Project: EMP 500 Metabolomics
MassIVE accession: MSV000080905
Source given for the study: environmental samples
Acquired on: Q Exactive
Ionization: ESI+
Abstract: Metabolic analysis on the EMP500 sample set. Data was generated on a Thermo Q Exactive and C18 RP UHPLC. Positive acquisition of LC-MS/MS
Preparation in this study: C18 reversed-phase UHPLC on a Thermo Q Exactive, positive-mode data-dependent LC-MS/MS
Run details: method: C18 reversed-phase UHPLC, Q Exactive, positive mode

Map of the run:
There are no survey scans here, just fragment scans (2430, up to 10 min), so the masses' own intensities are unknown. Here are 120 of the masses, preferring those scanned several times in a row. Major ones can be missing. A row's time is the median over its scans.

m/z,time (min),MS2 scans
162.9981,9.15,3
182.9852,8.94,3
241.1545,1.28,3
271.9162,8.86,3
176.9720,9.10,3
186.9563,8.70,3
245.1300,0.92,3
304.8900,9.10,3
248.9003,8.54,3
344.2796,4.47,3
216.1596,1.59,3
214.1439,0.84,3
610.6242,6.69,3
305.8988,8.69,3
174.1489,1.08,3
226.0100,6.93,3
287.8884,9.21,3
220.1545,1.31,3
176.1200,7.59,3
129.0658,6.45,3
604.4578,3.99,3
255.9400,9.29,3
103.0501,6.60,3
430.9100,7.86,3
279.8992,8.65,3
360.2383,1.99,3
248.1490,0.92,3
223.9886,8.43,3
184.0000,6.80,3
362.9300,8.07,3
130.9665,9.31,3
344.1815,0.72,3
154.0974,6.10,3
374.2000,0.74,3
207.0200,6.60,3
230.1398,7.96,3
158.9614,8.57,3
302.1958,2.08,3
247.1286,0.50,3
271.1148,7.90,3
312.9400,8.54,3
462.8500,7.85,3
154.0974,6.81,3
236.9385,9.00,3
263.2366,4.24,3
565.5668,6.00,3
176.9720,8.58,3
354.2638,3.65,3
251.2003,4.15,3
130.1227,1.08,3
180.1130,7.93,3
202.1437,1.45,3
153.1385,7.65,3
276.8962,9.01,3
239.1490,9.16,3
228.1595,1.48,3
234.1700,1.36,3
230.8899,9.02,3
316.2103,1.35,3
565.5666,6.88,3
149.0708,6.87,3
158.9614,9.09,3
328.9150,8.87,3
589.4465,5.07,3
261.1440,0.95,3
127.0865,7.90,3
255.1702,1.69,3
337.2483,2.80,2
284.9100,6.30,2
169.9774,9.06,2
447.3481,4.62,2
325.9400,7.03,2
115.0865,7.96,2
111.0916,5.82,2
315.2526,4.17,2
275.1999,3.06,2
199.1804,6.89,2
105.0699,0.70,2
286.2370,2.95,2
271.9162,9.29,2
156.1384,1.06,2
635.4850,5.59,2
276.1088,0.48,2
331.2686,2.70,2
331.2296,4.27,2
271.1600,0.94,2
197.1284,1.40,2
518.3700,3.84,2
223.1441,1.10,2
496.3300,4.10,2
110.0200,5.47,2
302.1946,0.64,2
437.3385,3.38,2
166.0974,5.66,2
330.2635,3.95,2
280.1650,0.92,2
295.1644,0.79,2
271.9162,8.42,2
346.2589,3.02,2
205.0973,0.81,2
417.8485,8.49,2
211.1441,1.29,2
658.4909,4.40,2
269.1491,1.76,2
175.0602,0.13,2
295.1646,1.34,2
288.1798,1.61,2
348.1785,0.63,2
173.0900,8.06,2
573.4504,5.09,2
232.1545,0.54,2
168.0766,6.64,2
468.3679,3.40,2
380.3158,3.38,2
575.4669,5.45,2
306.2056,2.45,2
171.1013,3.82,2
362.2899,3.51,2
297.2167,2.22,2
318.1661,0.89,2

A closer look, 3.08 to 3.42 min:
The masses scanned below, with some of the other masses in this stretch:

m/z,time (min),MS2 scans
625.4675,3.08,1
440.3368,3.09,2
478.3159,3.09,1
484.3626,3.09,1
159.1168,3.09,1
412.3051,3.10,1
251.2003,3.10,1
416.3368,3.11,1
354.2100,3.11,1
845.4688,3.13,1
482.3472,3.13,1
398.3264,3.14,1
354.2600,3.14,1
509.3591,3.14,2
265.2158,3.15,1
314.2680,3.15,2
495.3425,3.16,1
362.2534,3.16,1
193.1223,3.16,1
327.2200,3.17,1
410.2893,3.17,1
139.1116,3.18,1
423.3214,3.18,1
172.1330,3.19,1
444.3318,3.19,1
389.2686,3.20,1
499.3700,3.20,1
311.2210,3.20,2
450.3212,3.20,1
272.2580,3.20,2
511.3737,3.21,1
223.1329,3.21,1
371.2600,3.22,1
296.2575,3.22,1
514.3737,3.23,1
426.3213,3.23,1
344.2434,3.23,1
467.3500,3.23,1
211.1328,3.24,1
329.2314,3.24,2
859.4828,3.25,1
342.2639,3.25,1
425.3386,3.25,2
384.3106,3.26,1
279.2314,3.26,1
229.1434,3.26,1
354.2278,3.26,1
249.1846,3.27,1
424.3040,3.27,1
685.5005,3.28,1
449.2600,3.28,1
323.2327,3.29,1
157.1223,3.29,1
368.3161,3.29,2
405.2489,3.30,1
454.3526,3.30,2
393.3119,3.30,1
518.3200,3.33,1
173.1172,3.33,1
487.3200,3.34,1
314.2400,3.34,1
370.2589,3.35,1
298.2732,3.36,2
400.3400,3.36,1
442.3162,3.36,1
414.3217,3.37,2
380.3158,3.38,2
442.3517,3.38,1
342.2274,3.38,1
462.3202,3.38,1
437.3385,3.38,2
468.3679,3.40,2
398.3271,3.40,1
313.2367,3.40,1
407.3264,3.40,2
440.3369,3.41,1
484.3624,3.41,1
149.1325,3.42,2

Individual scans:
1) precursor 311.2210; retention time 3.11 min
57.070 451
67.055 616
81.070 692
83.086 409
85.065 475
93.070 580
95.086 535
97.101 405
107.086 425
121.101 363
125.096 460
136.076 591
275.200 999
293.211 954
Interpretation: The ion is C18H31O4+.
Fragment ions:
293.211 C18H29O3+ loss of H2O
275.200 C18H27O2+ loss of 2 H2O
125.096 C8H13O+
107.086 C8H11+
97.101 C7H13+
95.086 C7H11+
93.070 C7H9+
85.065 C5H9O+
83.086 C6H11+
81.070 C6H9+
67.055 C5H7+
57.070 C4H9+

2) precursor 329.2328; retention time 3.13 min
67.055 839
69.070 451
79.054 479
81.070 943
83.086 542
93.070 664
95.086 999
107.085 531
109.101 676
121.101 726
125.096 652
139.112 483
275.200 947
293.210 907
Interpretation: Tentative composition C18H33O5+.
Fragment ions:
293.210 C18H29O3+ loss of 2 H2O
275.200 C18H27O2+ loss of 3 H2O
139.112 C9H15O+
125.096 C8H13O+
109.101 C8H13+
107.085 C8H11+
95.086 C7H11+
93.070 C7H9+
83.086 C6H11+
81.070 C6H9+
79.054 C6H7+
69.070 C5H9+
67.055 C5H7+

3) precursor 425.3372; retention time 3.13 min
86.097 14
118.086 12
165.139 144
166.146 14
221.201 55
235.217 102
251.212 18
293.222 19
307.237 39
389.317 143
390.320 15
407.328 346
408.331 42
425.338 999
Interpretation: Ion C24H45N2O4+, likely [M+H]+ of C24H44N2O4; structure open.
Fragment ions:
425.338 precursor
407.328 C24H43N2O3+ loss of H2O
389.317 C24H41N2O2+ loss of 2 H2O
307.237 C18H31N2O2+
293.222 C17H29N2O2+
251.212 C15H27N2O+
235.217 C15H27N2+
221.201 C14H25N2+
165.139 C10H17N2+
86.097 C5H12N+

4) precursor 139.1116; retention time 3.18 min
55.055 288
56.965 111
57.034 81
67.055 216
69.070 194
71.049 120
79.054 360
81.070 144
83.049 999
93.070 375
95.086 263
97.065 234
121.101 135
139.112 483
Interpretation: The ion is C9H15O+.
Fragment ions:
139.112 precursor
97.065 C6H9O+ loss of C3H6
95.086 C7H11+ loss of C2H4O
93.070 C7H9+ loss of C2H6O
83.049 C5H7O+ loss of C4H8
81.070 C6H9+ loss of C3H6O
79.054 C6H7+ loss of C3H8O
71.049 C4H7O+ loss of C5H8
69.070 C5H9+ loss of C4H6O
67.055 C5H7+ loss of C4H8O
57.034 C3H5O+ loss of C6H10
55.055 C4H7+ loss of C5H8O

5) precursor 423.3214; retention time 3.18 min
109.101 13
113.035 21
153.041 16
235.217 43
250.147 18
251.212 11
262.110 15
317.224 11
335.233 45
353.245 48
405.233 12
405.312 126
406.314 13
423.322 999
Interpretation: Tentative composition C24H43N2O4+.
Fragment ions:
423.322 precursor
405.312 C24H41N2O3+ loss of H2O
353.245 C19H33N2O4+ loss of C5H10
335.233 C19H31N2O3+ loss of C5H12O
251.212 C15H27N2O+
235.217 C15H27N2+
113.035 C4H5N2O2+
109.101 C8H13+

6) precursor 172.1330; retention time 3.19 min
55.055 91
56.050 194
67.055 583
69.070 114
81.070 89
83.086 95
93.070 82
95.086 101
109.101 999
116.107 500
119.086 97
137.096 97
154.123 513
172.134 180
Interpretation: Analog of FA 9:2; mass difference +17.0265, +H3N. Ion formula C9H18NO2+. Reads as ammonia added, most simply the ammonium adduct of the same compound. The link is tentative.
Fragment ions:
172.134 precursor
154.123 C9H16NO+ loss of H2O
137.096 C9H13O+ loss of H2O + NH3
119.086 C9H11+ loss of 2 H2O + NH3
116.107 C6H14NO+ loss of C3H4O
109.101 C8H13+ loss of CH5NO2
95.086 C7H11+ loss of C2H7NO2
93.070 C7H9+
83.086 C6H11+ loss of C3H7NO2
81.070 C6H9+ loss of C3H9NO2
69.070 C5H9+
67.055 C5H7+
55.055 C4H7+

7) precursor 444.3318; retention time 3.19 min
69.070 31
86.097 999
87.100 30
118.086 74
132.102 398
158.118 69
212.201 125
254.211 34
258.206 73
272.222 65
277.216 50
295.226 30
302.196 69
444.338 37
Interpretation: Level 3: related to the [M+H]+ ion of 3-hydroxyhexadecanoyl leucine, CCCCCCCCCCCCCC(O)CC(=O)NC(CC(C)C)C(=O)O, with +C2H2O2 (+58.0055 Da). That gives C24H45NO6 ([M+H]+). Treat the relationship as a lead only.
Fragment ions:
295.226 C18H31O3+
132.102 C6H14NO2+
86.097 C5H12N+
69.070 C5H9+

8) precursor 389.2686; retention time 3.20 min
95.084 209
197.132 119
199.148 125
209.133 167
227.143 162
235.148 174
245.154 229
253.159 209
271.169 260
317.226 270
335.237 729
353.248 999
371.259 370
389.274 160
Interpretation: The ion is C24H37O4+. Likely class: Steroids and steroid derivatives.
Fragment ions:
371.259 C24H35O3+ loss of H2O
353.248 C24H33O2+ loss of 2 H2O
335.237 C24H31O+ loss of 3 H2O
317.226 C24H29+
271.169 C18H23O2+
245.154 C16H21O2+
227.143 C16H19O+
209.133 C16H17+
199.148 C15H19+
197.132 C15H17+

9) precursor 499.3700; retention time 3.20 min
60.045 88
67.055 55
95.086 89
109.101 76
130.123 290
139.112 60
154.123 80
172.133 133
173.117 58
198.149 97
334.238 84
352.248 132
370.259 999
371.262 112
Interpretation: Fragments with one fitting formula: 109.101 C8H13+, 95.086 C7H11+, 67.055 C5H7+, 60.045 C2H6NO+. No confident formula. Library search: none.

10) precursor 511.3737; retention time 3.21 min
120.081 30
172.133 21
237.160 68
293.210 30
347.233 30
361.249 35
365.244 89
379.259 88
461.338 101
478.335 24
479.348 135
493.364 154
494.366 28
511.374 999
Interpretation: Tentative composition C28H51N2O6+.
Fragment ions:
511.374 precursor
493.364 C28H49N2O5+ loss of H2O
479.348 C27H47N2O5+ loss of CH4O
461.338 C27H45N2O4+
379.259 C21H35N2O4+
365.244 C20H33N2O4+
293.210 C18H29O3+
237.160 C13H21N2O2+
172.133 C9H18NO2+
120.081 C8H10N+

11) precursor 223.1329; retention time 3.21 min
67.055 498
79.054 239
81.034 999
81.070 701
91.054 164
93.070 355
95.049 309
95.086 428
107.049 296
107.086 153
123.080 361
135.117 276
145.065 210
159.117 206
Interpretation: The ion is C13H19O3+.
Fragment ions:
159.117 C12H15+ loss of CH2O2 + H2O
145.065 C10H9O+
135.117 C10H15+ loss of C3H4O3
123.080 C8H11O+
107.086 C8H11+
107.049 C7H7O+
95.086 C7H11+
95.049 C6H7O+
93.070 C7H9+
91.054 C7H7+
81.070 C6H9+
81.034 C5H5O+
79.054 C6H7+
67.055 C5H7+

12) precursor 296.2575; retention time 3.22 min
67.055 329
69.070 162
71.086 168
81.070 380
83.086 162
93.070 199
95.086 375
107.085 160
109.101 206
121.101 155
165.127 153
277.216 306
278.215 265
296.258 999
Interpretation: The ion is C18H34NO2+.
Fragment ions:
296.258 precursor
165.127 C11H17O+
109.101 C8H13+
107.085 C8H11+
95.086 C7H11+
93.070 C7H9+
83.086 C6H11+
81.070 C6H9+
71.086 C5H11+
69.070 C5H9+
67.055 C5H7+

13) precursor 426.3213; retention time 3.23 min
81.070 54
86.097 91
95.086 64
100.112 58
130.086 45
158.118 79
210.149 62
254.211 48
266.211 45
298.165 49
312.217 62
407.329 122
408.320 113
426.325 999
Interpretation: Fragments with one fitting formula: 100.112 C6H14N+, 95.086 C7H11+, 86.097 C5H12N+, 81.070 C6H9+. Possible markers: 86.097 (leucine or isoleucine immonium). No confident formula. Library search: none.

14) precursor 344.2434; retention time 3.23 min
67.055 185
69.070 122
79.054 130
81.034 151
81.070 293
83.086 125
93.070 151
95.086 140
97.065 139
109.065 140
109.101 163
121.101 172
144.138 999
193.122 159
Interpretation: Tentative composition C18H34NO5+. A better scan would help confirm this.
Fragment ions:
109.101 C8H13+
109.065 C7H9O+
97.065 C6H9O+
95.086 C7H11+
93.070 C7H9+
83.086 C6H11+
81.070 C6H9+
81.034 C5H5O+
79.054 C6H7+
69.070 C5H9+
67.055 C5H7+

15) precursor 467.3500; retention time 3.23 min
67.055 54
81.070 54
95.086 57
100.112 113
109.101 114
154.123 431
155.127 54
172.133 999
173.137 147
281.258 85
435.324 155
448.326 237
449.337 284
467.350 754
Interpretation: Tentative composition C26H47N2O5+. A better scan would help confirm this.
Fragment ions:
467.350 precursor
449.337 C26H45N2O4+ loss of H2O
435.324 C25H43N2O4+ loss of CH4O
281.258 C17H33N2O+
172.133 C9H18NO2+
154.123 C9H16NO+
109.101 C8H13+
100.112 C6H14N+
95.086 C7H11+
81.070 C6H9+
67.055 C5H7+

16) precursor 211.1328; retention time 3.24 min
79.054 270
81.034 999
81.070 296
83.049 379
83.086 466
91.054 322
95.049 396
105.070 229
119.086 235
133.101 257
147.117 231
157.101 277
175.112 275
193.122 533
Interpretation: The ion is C12H19O3+.
Fragment ions:
193.122 C12H17O2+ loss of H2O
175.112 C12H15O+ loss of 2 H2O
157.101 C12H13+ loss of 3 H2O
147.117 C11H15+ loss of CH2O2 + H2O
133.101 C10H13+ loss of C2H6O3
119.086 C9H11+ loss of C3H8O3
105.070 C8H9+
95.049 C6H7O+
91.054 C7H7+
83.086 C6H11+
83.049 C5H7O+
81.070 C6H9+
81.034 C5H5O+
79.054 C6H7+

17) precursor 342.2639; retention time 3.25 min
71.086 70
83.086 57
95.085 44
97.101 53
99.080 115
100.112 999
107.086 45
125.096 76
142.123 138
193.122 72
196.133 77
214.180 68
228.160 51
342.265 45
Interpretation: The ion is C19H36NO4+.
Fragment ions:
342.265 precursor
228.160 C12H22NO3+
214.180 C12H24NO2+
196.133 C11H18NO2+
142.123 C8H16NO+
125.096 C8H13O+
107.086 C8H11+
100.112 C6H14N+
99.080 C6H11O+
97.101 C7H13+
95.085 C7H11+
83.086 C6H11+
71.086 C5H11+

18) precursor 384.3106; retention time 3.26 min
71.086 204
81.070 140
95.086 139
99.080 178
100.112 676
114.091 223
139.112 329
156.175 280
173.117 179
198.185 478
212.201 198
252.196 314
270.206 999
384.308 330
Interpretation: The ion is C22H42NO4+.
Fragment ions:
384.308 precursor
270.206 C15H28NO3+
252.196 C15H26NO2+
212.201 C13H26NO+
198.185 C12H24NO+
173.117 C9H17O3+
156.175 C10H22N+
139.112 C9H15O+
114.091 C6H12NO+
100.112 C6H14N+
99.080 C6H11O+
95.086 C7H11+
81.070 C6H9+
71.086 C5H11+

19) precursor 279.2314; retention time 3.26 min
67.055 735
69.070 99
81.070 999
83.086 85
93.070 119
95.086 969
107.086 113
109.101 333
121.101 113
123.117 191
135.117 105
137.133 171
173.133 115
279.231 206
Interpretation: The ion is C18H31O2+. Likely class: Fatty Acyls.
Fragment ions:
279.231 precursor
137.133 C10H17+
135.117 C10H15+
123.117 C9H15+
109.101 C8H13+
107.086 C8H11+
95.086 C7H11+
93.070 C7H9+
83.086 C6H11+
81.070 C6H9+
69.070 C5H9+
67.055 C5H7+

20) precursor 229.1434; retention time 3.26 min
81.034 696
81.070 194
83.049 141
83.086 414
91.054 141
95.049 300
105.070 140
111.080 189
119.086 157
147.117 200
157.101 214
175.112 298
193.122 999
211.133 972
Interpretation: Ion C12H21O4+, likely [M+H]+ of C12H20O4; structure open.
Fragment ions:
211.133 C12H19O3+ loss of H2O
193.122 C12H17O2+ loss of 2 H2O
175.112 C12H15O+ loss of 3 H2O
157.101 C12H13+
147.117 C11H15+
119.086 C9H11+
111.080 C7H11O+
105.070 C8H9+
95.049 C6H7O+
91.054 C7H7+
83.086 C6H11+
83.049 C5H7O+
81.070 C6H9+
81.034 C5H5O+
Chance of each structure for C12H20O4 [M+H]+:
9,12-Dioxo-dodecanoic acid, O=CCCC(=O)CCCCCCCC(=O)O (0.18)
7-(3-hydroxy-6-oxabicyclo[3.1.0]hexan-2-yl)heptanoic acid, O=C(O)CCCCCCC1C(O)CC2OC21 (0.04)
other (0.78)

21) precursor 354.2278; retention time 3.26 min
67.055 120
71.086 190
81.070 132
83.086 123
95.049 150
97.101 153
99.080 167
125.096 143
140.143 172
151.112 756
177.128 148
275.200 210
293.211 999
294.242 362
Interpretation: Tentative composition C19H32NO5+.
Fragment ions:
293.211 C18H29O3+ loss of CH3NO2
275.200 C18H27O2+ loss of CH5NO3
177.128 C12H17O+
151.112 C10H15O+
140.143 C9H18N+
125.096 C8H13O+
99.080 C6H11O+
97.101 C7H13+
95.049 C6H7O+
83.086 C6H11+
81.070 C6H9+
71.086 C5H11+
67.055 C5H7+

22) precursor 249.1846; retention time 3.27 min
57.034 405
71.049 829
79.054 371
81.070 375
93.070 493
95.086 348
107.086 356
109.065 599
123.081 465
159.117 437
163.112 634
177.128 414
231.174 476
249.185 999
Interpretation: The ion is C16H25O2+.
Fragment ions:
249.185 precursor
231.174 C16H23O+ loss of H2O
177.128 C12H17O+ loss of C4H8O
163.112 C11H15O+ loss of C5H10O
159.117 C12H15+ loss of C4H10O2
123.081 C8H11O+
109.065 C7H9O+
107.086 C8H11+
95.086 C7H11+
93.070 C7H9+
81.070 C6H9+
79.054 C6H7+
71.049 C4H7O+
57.034 C3H5O+

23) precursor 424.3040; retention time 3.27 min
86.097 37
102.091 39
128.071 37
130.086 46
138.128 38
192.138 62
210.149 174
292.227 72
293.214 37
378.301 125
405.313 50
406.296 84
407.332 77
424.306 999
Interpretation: Tentative composition C24H42NO5+.
Fragment ions:
424.306 precursor
406.296 C24H40NO4+ loss of H2O
378.301 C23H40NO3+ loss of CH2O2
293.214 C21H27N+•
292.227 C18H30NO2+
210.149 C12H20NO2+
192.138 C12H18NO+
138.128 C9H16N+
130.086 C6H12NO2+
128.071 C6H10NO2+
102.091 C5H12NO+
86.097 C5H12N+

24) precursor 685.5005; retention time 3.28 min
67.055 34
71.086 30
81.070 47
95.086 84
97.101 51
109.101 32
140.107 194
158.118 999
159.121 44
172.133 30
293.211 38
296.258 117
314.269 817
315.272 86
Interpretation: Fragments with one fitting formula: 158.118 C8H16NO2+, 97.101 C7H13+, 95.086 C7H11+. Formula candidates: C37H69N2O9+ 0.19. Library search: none.

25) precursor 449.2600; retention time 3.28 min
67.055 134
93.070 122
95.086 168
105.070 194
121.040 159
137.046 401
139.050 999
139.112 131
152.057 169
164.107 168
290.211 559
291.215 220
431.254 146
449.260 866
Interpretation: Fragments with one fitting formula: 139.050 C6H7N2O2+, 105.070 C8H9+, 95.086 C7H11+, 93.070 C7H9+, 67.055 C5H7+. No confident formula. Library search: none.

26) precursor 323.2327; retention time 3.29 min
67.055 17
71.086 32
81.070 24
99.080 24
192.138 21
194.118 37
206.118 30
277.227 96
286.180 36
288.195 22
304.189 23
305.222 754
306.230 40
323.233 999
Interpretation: C18H31N2O3+ fits the precursor's mass; [M+H]+ of C18H30N2O3. Structure not assigned.
Fragment ions:
323.233 precursor
305.222 C18H29N2O2+ loss of H2O
277.227 C17H29N2O+ loss of CH2O2
206.118 C12H16NO2+
194.118 C11H16NO2+
71.086 C5H11+

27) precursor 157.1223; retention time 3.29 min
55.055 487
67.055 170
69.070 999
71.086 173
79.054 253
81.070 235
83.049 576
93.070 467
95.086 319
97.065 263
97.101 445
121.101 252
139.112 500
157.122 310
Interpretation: Ion C9H17O2+, likely [M+H]+ of C9H16O2; structure open. Likely class: Lactones.
Fragment ions:
157.122 precursor
139.112 C9H15O+ loss of H2O
97.101 C7H13+ loss of C2H4O2
97.065 C6H9O+ loss of C3H8O
95.086 C7H11+ loss of C2H6O2
93.070 C7H9+
83.049 C5H7O+ loss of C4H10O
81.070 C6H9+ loss of C3H8O2
79.054 C6H7+
71.086 C5H11+ loss of C4H6O2
69.070 C5H9+ loss of C4H8O2
67.055 C5H7+ loss of C4H10O2
55.055 C4H7+
Chance of each structure for C9H16O2 [M+H]+:
Delta-nonalactone, CCCCC1CCCC(=O)O1 (0.28)
-Nonanolactone, CCCCCC1CCC(=O)O1 (0.14)
3-Methyl-4-octanolide, CCCCC1OC(=O)CC1C (0.05)
4-Hydroxynonenal, CCCCCC(O)C=CC=O (0.03)
other (0.50)

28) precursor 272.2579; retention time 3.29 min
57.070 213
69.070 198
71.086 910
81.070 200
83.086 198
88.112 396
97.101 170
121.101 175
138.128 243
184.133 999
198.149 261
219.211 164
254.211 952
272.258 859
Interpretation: Tentative composition C16H34NO2+.
Fragment ions:
272.258 precursor
219.211 C16H27+ loss of 2 H2O + NH3
138.128 C9H16N+
97.101 C7H13+
88.112 C5H14N+
83.086 C6H11+
81.070 C6H9+
71.086 C5H11+
69.070 C5H9+
57.070 C4H9+

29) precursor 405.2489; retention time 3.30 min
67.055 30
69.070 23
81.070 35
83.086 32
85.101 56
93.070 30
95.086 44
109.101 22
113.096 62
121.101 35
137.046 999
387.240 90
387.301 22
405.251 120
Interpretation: Ion C21H33N4O4+, likely [M+H]+ of C21H32N4O4; structure open.
Fragment ions:
405.251 precursor
387.240 C21H31N4O3+ loss of H2O
137.046 C5H5N4O+
113.096 C7H13O+
95.086 C7H11+
85.101 C6H13+
Chance of each structure for C21H32N4O4 [M+H]+:
O=C(O)CCCCCCCCCCCCCCC(=O)n1cnc2c(=O)[nH]cnc21 (in silico) (0.07)
CCCCCCC(C(=O)CCCCCCCC(=O)O)n1cnc2c(=O)[nH]cnc21 (in silico) (0.03)
other (0.90)

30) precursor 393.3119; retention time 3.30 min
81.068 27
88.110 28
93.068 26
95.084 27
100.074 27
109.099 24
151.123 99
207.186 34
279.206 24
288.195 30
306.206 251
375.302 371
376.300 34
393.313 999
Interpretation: Tentative composition C23H41N2O3+.
Fragment ions:
393.313 precursor
375.302 C23H39N2O2+ loss of H2O
306.206 C18H28NO3+ loss of C5H13N
279.206 C16H27N2O2+
207.186 C13H23N2+
151.123 C9H15N2+

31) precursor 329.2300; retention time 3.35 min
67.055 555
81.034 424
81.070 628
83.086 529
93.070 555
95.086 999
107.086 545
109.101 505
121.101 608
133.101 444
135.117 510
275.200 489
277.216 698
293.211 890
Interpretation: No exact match. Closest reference: FA 18:3;O ([M+H]+ 295.2268), shifted by +34.0055 (+H2O2). So [M+H]+ of C18H32O5. The scaffold is a hypothesis.
Fragment ions:
135.117 C10H15+
133.101 C10H13+
109.101 C8H13+
107.086 C8H11+
95.086 C7H11+
93.070 C7H9+
83.086 C6H11+
81.070 C6H9+
81.034 C5H5O+
67.055 C5H7+

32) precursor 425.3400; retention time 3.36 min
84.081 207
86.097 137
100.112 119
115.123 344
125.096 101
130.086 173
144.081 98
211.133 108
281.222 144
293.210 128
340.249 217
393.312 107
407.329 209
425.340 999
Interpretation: Neutral losses: H2O to 407.329. Fragments with one fitting formula: 144.081 C10H10N+, 130.086 C6H12NO2+, 115.123 C6H15N2+, 100.112 C6H14N+, 86.097 C5H12N+, 84.081 C5H10N+. Possible markers: 86.097 (leucine or isoleucine immonium), 84.081 (lysine or pipecolate immonium). No confident formula. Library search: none.

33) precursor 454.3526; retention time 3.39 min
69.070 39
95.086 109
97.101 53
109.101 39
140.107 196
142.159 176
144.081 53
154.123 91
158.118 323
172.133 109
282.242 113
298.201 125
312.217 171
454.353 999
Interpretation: Tentative composition C26H48NO5+. A better scan would help confirm this.
Fragment ions:
454.353 precursor
312.217 C17H30NO4+
298.201 C16H28NO4+
282.242 C17H32NO2+
172.133 C9H18NO2+
158.118 C8H16NO2+
154.123 C9H16NO+
144.081 C10H10N+
142.159 C9H20N+
140.107 C8H14NO+
109.101 C8H13+
97.101 C7H13+
95.086 C7H11+
69.070 C5H9+

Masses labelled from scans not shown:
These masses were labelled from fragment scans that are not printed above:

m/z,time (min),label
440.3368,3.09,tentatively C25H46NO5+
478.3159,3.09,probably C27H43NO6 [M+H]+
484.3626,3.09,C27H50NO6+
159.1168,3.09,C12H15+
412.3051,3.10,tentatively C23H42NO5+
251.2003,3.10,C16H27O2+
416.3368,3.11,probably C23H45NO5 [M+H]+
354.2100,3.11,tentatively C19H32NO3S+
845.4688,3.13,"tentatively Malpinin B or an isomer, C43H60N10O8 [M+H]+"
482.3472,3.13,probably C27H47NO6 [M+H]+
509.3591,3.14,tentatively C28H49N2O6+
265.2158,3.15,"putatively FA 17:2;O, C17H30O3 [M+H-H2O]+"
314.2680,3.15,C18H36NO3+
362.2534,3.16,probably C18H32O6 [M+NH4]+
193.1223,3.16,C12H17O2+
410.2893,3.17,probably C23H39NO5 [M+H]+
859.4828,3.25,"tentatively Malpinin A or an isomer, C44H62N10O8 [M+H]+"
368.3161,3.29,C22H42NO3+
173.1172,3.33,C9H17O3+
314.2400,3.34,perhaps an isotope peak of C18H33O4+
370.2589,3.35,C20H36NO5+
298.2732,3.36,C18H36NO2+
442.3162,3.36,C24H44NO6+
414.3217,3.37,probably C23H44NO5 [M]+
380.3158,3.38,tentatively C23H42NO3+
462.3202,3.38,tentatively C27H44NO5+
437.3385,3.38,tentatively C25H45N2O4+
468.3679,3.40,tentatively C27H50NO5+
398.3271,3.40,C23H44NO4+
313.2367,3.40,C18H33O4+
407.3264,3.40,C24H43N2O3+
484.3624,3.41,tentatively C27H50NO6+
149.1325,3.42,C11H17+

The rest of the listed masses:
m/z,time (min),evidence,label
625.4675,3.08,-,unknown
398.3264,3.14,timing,probably [M+H-H2O]+ of the molecule that gives 416.3368 (C23H45NO5)
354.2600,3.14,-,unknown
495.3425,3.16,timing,probably [M+NH4]+ of the molecule that gives 478.3159 (C27H43NO6)
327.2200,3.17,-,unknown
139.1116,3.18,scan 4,C9H15O+
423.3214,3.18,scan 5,tentatively C24H43N2O4+
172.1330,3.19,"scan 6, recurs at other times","C9H18NO2+ (perhaps background, or a peak's tail)"
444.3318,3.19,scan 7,probably C24H45NO6 [M+H]+
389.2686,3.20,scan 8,C24H37O4+
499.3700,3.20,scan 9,unknown
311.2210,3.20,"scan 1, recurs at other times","C18H31O4+ (perhaps background, or a peak's tail)"
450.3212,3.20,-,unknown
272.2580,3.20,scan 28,tentatively C16H34NO2+
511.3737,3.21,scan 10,tentatively C28H51N2O6+
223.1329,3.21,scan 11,C13H19O3+
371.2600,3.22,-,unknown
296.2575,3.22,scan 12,C18H34NO2+
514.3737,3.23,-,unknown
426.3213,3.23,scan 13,unknown
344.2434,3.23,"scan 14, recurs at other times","tentatively C18H34NO5+ (perhaps background, or a peak's tail)"
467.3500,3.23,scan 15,tentatively C26H47N2O5+
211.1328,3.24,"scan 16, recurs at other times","C12H19O3+ (perhaps background, or a peak's tail)"
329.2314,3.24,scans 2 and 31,probably C18H32O5 [M+H]+
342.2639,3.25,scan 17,C19H36NO4+
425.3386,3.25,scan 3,probably C24H44N2O4 [M+H]+
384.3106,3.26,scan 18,C22H42NO4+
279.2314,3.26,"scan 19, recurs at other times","C18H31O2+ (perhaps background, or a peak's tail)"
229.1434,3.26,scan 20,probably C12H20O4 [M+H]+
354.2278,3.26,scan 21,tentatively C19H32NO5+
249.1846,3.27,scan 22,C16H25O2+
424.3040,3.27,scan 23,tentatively C24H42NO5+
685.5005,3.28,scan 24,unknown
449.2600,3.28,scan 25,unknown
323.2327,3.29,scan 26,probably C18H30N2O3 [M+H]+
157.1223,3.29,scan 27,probably C9H16O2 [M+H]+
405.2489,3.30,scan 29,probably C21H32N4O4 [M+H]+
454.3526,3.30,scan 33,tentatively C26H48NO5+
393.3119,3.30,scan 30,tentatively C23H41N2O3+
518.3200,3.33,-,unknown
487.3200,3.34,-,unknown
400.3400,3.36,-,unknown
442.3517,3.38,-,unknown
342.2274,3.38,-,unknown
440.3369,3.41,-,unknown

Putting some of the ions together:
- At 3.09 min, 2 masses probably come from one molecule, C27H43NO6: 478.3159 [M+H]+ and 495.3425 [M+NH4]+.
- At 3.11 min, 2 masses probably come from one molecule, C23H45NO5: 416.3368 [M+H]+ and 398.3264 [M+H-H2O]+.